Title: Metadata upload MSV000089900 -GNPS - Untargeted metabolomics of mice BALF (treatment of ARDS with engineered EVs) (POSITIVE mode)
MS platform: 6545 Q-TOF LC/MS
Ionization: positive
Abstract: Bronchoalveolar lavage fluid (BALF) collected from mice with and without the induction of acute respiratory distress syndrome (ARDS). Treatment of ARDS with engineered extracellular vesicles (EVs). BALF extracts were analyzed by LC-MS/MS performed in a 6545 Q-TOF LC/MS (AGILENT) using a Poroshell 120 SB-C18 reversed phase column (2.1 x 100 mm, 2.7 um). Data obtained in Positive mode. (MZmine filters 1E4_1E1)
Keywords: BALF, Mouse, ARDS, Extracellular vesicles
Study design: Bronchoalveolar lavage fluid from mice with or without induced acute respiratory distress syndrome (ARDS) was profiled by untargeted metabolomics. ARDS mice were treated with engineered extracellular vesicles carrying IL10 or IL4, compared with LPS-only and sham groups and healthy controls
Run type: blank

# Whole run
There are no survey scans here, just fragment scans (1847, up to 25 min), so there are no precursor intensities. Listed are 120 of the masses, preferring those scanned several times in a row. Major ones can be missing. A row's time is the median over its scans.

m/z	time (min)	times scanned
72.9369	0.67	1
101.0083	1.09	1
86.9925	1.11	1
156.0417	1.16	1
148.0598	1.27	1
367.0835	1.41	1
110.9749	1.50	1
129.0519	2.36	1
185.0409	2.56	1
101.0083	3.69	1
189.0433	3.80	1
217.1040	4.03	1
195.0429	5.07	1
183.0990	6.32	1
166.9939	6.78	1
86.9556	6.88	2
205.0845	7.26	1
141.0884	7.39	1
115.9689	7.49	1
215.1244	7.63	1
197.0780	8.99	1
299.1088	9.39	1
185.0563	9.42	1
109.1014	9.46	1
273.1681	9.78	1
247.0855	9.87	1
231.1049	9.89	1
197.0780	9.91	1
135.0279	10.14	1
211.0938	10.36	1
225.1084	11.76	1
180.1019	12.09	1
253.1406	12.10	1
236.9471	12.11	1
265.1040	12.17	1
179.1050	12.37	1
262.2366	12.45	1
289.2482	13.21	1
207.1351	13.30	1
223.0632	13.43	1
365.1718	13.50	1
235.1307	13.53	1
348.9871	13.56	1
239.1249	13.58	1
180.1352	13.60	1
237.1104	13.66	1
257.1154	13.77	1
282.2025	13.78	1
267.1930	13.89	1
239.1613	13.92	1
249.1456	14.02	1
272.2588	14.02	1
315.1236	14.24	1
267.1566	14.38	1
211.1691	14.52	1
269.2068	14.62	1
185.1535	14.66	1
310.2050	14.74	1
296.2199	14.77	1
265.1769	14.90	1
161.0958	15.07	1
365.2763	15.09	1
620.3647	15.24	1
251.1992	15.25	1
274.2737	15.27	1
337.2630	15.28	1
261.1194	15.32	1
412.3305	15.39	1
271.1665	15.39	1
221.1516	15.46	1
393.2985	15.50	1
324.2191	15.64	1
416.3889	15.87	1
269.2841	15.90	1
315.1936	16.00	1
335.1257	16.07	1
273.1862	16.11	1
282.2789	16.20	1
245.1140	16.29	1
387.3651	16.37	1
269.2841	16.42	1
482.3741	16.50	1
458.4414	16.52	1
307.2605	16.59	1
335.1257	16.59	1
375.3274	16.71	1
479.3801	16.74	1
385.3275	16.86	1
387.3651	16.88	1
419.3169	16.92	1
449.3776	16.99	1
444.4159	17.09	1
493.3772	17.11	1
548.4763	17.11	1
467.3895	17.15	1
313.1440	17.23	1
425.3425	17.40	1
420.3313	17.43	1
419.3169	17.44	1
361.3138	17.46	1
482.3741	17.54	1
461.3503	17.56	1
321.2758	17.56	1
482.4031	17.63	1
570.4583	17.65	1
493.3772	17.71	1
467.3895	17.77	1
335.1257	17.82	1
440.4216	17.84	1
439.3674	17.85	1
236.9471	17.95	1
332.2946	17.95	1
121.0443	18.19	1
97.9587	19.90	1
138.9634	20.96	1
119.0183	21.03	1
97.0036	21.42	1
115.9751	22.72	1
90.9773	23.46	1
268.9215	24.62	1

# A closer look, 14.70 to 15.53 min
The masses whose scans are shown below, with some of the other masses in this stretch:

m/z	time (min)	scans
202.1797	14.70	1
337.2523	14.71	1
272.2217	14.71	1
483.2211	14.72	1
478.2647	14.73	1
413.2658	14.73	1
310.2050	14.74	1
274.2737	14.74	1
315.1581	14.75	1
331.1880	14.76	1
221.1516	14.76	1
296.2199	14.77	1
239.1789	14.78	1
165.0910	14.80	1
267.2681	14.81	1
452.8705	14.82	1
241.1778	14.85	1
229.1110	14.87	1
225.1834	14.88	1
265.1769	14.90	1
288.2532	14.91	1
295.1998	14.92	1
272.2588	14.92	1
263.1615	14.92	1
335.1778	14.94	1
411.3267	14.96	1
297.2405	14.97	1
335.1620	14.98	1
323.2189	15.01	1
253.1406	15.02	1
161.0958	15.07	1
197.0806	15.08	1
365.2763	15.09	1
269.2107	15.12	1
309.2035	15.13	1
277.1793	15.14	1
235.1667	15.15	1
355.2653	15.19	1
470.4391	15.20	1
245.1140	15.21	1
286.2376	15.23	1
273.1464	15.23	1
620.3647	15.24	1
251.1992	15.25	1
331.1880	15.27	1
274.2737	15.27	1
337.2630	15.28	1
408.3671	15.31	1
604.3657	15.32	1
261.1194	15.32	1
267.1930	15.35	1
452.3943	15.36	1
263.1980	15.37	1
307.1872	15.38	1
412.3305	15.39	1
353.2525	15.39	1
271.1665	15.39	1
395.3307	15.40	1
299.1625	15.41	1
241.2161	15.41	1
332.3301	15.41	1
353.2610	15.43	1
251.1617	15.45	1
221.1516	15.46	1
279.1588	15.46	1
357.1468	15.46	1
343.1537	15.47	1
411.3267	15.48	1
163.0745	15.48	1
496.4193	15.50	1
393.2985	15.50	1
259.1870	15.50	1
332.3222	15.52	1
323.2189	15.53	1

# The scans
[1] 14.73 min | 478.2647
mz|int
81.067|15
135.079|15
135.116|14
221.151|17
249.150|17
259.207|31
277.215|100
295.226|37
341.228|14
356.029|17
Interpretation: Formula: undetermined. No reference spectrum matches.

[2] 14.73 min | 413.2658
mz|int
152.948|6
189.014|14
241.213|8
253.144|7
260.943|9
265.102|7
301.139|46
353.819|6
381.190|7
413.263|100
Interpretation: Tentatively Diisooctyl phthalate, CC(C)CCCCCOC(=O)c1ccccc1C(=O)OCCCCCC(C)C or a related isomer (C24H38O4, [M+Na]+). Likely class: Benzene and substituted derivatives.
Peaks:
189.014 C8H6NaO4+
301.139 C16H22NaO4+
413.263 precursor

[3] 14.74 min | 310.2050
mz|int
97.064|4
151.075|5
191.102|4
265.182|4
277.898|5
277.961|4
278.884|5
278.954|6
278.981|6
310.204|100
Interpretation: Neutral losses: CH3NO to 265.182. Formula: undetermined. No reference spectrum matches.

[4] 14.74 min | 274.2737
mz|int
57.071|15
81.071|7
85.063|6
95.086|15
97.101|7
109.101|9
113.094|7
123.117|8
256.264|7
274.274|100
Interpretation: Best ion formula, uncertain: C16H36NO2+.
Peaks:
57.071 C4H9+
81.071 C6H9+
95.086 C7H11+
97.101 C7H13+
109.101 C8H13+
113.094 C7H13O+
123.117 C9H15+
256.264 C16H34NO+
274.274 precursor

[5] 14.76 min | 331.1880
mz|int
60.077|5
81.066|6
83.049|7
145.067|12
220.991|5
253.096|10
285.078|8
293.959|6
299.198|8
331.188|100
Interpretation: Best ion formula, uncertain: C15H27N2O6+. The call may need more than this one scan.

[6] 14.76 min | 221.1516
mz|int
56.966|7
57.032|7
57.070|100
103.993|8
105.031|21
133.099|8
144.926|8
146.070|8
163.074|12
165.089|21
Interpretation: [M+H]+ of C14H20O2; best candidate, uncertain: 2,6-Di-tert-butyl-1,4-benzoquinone, CC(C)(C)C1=CC(=O)C=C(C(C)(C)C)C1=O. This scan alone may not settle the call.
Peaks:
57.032 C3H5O+
57.070 C4H9+
163.074 C10H11O2+
Candidates for C14H20O2 [M+H]+, with the chance of each:
55% 2,6-Di-tert-butyl-1,4-benzoquinone, CC(C)(C)C1=CC(=O)C=C(C(C)(C)C)C1=O
11% CC(C)(C)C1=CC(=O)C(C(C)(C)C)=CC1=O
4% 3,5-Di-tert-butyl-o-benzoquinone, CC(C)(C)C1=CC(=O)C(=O)C(C(C)(C)C)=C1
30% something else

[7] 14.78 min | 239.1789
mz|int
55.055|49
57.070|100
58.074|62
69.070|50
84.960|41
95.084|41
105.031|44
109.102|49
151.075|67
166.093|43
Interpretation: Formula: undetermined. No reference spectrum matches.

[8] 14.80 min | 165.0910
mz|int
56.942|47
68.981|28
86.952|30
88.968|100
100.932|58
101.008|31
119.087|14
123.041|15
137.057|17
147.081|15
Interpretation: Neutral losses: H2O to 147.081. Formula: undetermined. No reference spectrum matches.

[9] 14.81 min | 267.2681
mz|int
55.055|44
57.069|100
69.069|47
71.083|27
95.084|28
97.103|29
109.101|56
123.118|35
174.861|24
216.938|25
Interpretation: Composition C18H35O+; not identified further.
Peaks:
55.055 C4H7+
57.069 C4H9+
69.069 C5H9+
95.084 C7H11+
97.103 C7H13+
109.101 C8H13+
123.118 C9H15+

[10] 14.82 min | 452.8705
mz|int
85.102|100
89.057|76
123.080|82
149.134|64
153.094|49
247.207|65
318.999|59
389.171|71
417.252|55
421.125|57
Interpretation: Formula: undetermined. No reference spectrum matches.

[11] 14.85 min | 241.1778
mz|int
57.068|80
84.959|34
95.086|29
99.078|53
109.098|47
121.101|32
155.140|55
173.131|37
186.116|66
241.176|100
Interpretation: Formula: undetermined. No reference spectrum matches.

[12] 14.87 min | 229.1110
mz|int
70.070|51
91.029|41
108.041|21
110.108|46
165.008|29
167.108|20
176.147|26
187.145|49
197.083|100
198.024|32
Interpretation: Neutral losses: CH4O to 197.083. Formula: undetermined. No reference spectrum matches.

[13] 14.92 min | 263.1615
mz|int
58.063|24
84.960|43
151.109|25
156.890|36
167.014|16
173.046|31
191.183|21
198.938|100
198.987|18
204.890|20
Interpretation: Formula: undetermined. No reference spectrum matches.

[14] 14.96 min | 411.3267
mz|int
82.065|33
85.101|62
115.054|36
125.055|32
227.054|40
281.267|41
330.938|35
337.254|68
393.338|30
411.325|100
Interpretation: Formula: undetermined. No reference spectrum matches.

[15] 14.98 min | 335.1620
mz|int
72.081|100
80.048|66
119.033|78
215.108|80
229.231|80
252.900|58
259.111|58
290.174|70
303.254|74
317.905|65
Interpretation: Formula: undetermined. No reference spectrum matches.

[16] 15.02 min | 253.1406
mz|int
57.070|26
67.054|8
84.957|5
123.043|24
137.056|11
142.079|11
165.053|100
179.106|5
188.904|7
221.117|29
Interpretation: C14H21O4+; most likely C14H20O4 as [M+H]+. No structure assigned.
Peaks:
57.070 C4H9+
67.054 C5H7+
123.043 C7H7O2+
165.053 C9H9O3+
179.106 C11H15O2+
221.117 C13H17O3+

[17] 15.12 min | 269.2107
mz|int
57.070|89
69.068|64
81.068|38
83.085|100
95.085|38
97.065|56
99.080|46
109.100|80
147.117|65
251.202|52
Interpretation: Best ion formula, uncertain: C16H29O3+.
Peaks:
57.070 C4H9+
69.068 C5H9+
81.068 C6H9+
83.085 C6H11+
95.085 C7H11+
97.065 C6H9O+
99.080 C6H11O+
109.100 C8H13+
147.117 C11H15+
251.202 C16H27O2+

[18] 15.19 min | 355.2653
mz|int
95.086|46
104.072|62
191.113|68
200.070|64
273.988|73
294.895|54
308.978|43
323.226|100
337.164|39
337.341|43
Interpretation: Formula: undetermined. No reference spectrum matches.

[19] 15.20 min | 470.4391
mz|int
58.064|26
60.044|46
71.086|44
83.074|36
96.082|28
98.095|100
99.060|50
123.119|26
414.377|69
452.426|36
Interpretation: Neutral losses: H2O to 452.426, C4H8 to 414.377. Formula: undetermined. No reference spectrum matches.

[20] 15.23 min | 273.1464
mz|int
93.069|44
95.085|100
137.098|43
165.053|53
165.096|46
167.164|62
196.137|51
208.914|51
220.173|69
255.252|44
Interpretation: Formula: undetermined. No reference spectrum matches.

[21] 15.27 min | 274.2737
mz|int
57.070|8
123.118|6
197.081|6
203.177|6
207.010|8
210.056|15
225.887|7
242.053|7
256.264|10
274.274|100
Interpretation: Best ion formula, uncertain: C16H36NO2+.

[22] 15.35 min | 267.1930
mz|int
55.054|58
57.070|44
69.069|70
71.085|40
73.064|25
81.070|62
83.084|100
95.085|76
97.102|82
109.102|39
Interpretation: Best ion formula, uncertain: C16H27O3+. The call may need more than this one scan.
Peaks:
55.054 C4H7+
57.070 C4H9+
69.069 C5H9+
71.085 C5H11+
73.064 C4H9O+
81.070 C6H9+
83.084 C6H11+
95.085 C7H11+
97.102 C7H13+
109.102 C8H13+

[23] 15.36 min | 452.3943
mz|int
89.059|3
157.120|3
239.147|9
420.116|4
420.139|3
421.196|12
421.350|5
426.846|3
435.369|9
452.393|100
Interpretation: Composition C24H54NO6+; not identified further. This scan alone may not settle the call.

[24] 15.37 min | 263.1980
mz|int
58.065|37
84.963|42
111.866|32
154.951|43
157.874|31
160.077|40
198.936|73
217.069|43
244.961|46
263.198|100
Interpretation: Best ion formula, uncertain: C15H28NaO2+. Another ion of the same compound would help confirm this. Much of the strong signal is not assigned to this ion.

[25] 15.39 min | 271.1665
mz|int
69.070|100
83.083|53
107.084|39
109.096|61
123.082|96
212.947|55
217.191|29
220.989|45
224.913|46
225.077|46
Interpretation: Composition C16H24NaO2+; not identified further. Another ion of the same compound would help confirm this. Much of the strong signal is not assigned to this ion.

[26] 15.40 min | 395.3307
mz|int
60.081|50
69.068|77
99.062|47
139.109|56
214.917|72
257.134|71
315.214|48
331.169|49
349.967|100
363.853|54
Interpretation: Formula: undetermined. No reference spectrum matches.

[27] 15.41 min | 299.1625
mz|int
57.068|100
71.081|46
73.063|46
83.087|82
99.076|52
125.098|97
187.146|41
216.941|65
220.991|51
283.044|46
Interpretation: Formula: undetermined. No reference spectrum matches.

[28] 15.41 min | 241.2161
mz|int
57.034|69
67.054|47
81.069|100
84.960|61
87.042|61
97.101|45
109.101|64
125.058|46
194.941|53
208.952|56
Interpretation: Best ion formula, uncertain: C15H29O2+. Much of the strong signal is not assigned to this ion.

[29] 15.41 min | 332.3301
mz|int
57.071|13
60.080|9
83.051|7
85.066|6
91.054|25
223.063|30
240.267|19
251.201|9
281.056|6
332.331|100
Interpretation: Best ion formula, uncertain: C23H42N+.

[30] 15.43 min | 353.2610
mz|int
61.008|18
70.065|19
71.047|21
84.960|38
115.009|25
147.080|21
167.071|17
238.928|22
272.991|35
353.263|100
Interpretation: Formula: undetermined. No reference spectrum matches.

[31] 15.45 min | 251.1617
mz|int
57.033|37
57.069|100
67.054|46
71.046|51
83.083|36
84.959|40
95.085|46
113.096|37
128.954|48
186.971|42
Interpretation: Formula: undetermined. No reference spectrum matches.

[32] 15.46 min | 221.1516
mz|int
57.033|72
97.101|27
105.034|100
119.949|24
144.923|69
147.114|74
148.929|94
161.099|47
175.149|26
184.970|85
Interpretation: Composition C12H22NaO2+; not identified further. Another ion of the same compound would help confirm this.

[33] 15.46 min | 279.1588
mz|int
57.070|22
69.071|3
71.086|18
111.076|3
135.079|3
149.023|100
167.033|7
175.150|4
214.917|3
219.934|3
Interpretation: Tentatively MEHP, CCCCC(CC)COC(=O)c1ccccc1C(=O)O or a related isomer (C16H22O4, [M+H]+). Likely class: Benzene and substituted derivatives.
Peaks:
57.070 C4H9+
71.086 C5H11+
149.023 C8H5O3+
167.033 C8H7O4+
175.150 C13H19+
Candidates for C16H22O4 [M+H]+, with the chance of each:
48% MEHP, CCCCC(CC)COC(=O)c1ccccc1C(=O)O
4% Octyl hydrogen phthalate, CCCCCCCCOC(=O)c1ccccc1C(=O)O
48% something else

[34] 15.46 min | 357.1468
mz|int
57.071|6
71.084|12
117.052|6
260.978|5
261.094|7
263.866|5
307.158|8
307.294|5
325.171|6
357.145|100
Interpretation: Formula: undetermined. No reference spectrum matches.

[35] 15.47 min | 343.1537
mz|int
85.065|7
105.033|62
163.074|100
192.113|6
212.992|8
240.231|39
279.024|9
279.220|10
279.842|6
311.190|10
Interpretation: Tentatively Di(propylene glycol) dibenzoate, CC(COCC(C)OC(=O)c1ccccc1)OC(=O)c1ccccc1 or a related isomer (C20H22O5, [M+H]+).
Peaks:
85.065 C5H9O+
105.033 C7H5O+
163.074 C10H11O2+
Candidates for C20H22O5 [M+H]+, with the chance of each:
42% Di(propylene glycol) dibenzoate, CC(COCC(C)OC(=O)c1ccccc1)OC(=O)c1ccccc1
22% 2-(2-benzoyloxypropoxy)propyl benzoate, CC(COC(=O)c1ccccc1)OCC(C)OC(=O)c1ccccc1
9% 3-(3-benzoyloxypropoxy)propyl benzoate, O=C(OCCCOCCCOC(=O)c1ccccc1)c1ccccc1
27% something else

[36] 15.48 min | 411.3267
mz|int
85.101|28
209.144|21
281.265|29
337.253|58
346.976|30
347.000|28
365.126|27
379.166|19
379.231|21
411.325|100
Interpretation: Best ion formula, uncertain: C28H43O2+. Much of the strong signal is not assigned to this ion.

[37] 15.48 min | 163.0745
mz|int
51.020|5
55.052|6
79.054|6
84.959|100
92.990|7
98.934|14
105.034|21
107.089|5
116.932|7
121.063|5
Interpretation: Composition C10H11O2+; not identified further. Much of the strong signal is not assigned to this ion.

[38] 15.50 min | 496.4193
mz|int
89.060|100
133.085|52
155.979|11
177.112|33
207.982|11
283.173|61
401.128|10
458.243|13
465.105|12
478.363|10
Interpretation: Formula: undetermined. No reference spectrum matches.

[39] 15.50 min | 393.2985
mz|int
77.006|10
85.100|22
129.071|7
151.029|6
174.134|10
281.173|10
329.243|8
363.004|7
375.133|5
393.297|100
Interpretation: Formula: undetermined. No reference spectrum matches.

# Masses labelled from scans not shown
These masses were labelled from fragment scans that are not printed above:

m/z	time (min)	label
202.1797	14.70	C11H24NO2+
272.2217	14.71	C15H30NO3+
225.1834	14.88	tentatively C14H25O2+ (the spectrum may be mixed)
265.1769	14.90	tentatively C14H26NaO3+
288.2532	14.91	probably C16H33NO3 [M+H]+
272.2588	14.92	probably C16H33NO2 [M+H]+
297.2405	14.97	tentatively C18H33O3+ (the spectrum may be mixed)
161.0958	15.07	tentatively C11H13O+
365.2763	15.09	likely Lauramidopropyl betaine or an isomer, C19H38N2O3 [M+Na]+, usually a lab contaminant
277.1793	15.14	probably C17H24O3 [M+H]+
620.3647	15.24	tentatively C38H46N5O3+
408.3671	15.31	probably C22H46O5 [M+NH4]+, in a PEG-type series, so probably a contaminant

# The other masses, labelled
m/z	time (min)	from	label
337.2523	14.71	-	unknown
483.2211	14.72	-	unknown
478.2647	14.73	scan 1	unknown
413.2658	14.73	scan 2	tentatively Diisooctyl phthalate or an isomer, C24H38O4 [M+Na]+, usually a lab contaminant
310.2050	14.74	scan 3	unknown
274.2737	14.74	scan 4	tentatively C16H36NO2+
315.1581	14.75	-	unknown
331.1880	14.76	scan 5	tentatively C15H27N2O6+
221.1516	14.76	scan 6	tentatively 2,6-Di-tert-butyl-1,4-benzoquinone, C14H20O2 [M+H]+, usually a lab contaminant
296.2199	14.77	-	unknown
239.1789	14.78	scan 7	unknown
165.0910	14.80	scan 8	unknown
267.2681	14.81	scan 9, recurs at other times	C18H35O+ (perhaps background, or a peak's tail)
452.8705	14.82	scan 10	unknown
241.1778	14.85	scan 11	unknown
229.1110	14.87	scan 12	unknown
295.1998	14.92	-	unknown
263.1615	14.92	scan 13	unknown
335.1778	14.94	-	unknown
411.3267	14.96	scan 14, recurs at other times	unknown (perhaps background, or a peak's tail)
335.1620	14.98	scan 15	unknown
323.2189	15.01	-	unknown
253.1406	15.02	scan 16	probably C14H20O4 [M+H]+
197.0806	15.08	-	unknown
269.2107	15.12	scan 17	tentatively C16H29O3+
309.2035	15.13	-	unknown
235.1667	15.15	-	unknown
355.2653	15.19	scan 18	unknown
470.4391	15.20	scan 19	unknown
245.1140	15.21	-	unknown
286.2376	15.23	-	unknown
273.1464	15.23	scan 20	unknown
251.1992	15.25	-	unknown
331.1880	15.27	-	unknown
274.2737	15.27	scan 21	tentatively C16H36NO2+
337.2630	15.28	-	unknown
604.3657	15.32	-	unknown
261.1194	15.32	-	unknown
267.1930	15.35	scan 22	tentatively C16H27O3+
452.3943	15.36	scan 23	probably C24H54NO6+, in a PEG-type series, so probably a contaminant
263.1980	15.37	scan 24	tentatively C15H28NaO2+ (the spectrum may be mixed)
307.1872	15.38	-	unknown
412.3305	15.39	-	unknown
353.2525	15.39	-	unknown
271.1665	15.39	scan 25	probably C16H24NaO2+ (the spectrum may be mixed)
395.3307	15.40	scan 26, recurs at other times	unknown (perhaps background, or a peak's tail)
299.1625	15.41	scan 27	unknown
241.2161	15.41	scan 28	tentatively C15H29O2+ (the spectrum may be mixed)
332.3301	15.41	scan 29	tentatively C23H42N+
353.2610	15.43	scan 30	unknown
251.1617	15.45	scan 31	unknown
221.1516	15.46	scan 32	probably C12H22NaO2+
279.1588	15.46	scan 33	tentatively MEHP or an isomer, C16H22O4 [M+H]+, usually a lab contaminant
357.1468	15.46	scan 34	unknown
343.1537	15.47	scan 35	tentatively Di(propylene glycol) dibenzoate or an isomer, C20H22O5 [M+H]+, usually a lab contaminant
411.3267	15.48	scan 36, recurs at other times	tentatively C28H43O2+ (the spectrum may be mixed) (perhaps background, or a peak's tail)
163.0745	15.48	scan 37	probably C10H11O2+ (the spectrum may be mixed)
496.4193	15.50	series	probably an ethoxylated polymer, one of a series 44.026 Da apart in neutral mass
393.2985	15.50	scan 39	unknown
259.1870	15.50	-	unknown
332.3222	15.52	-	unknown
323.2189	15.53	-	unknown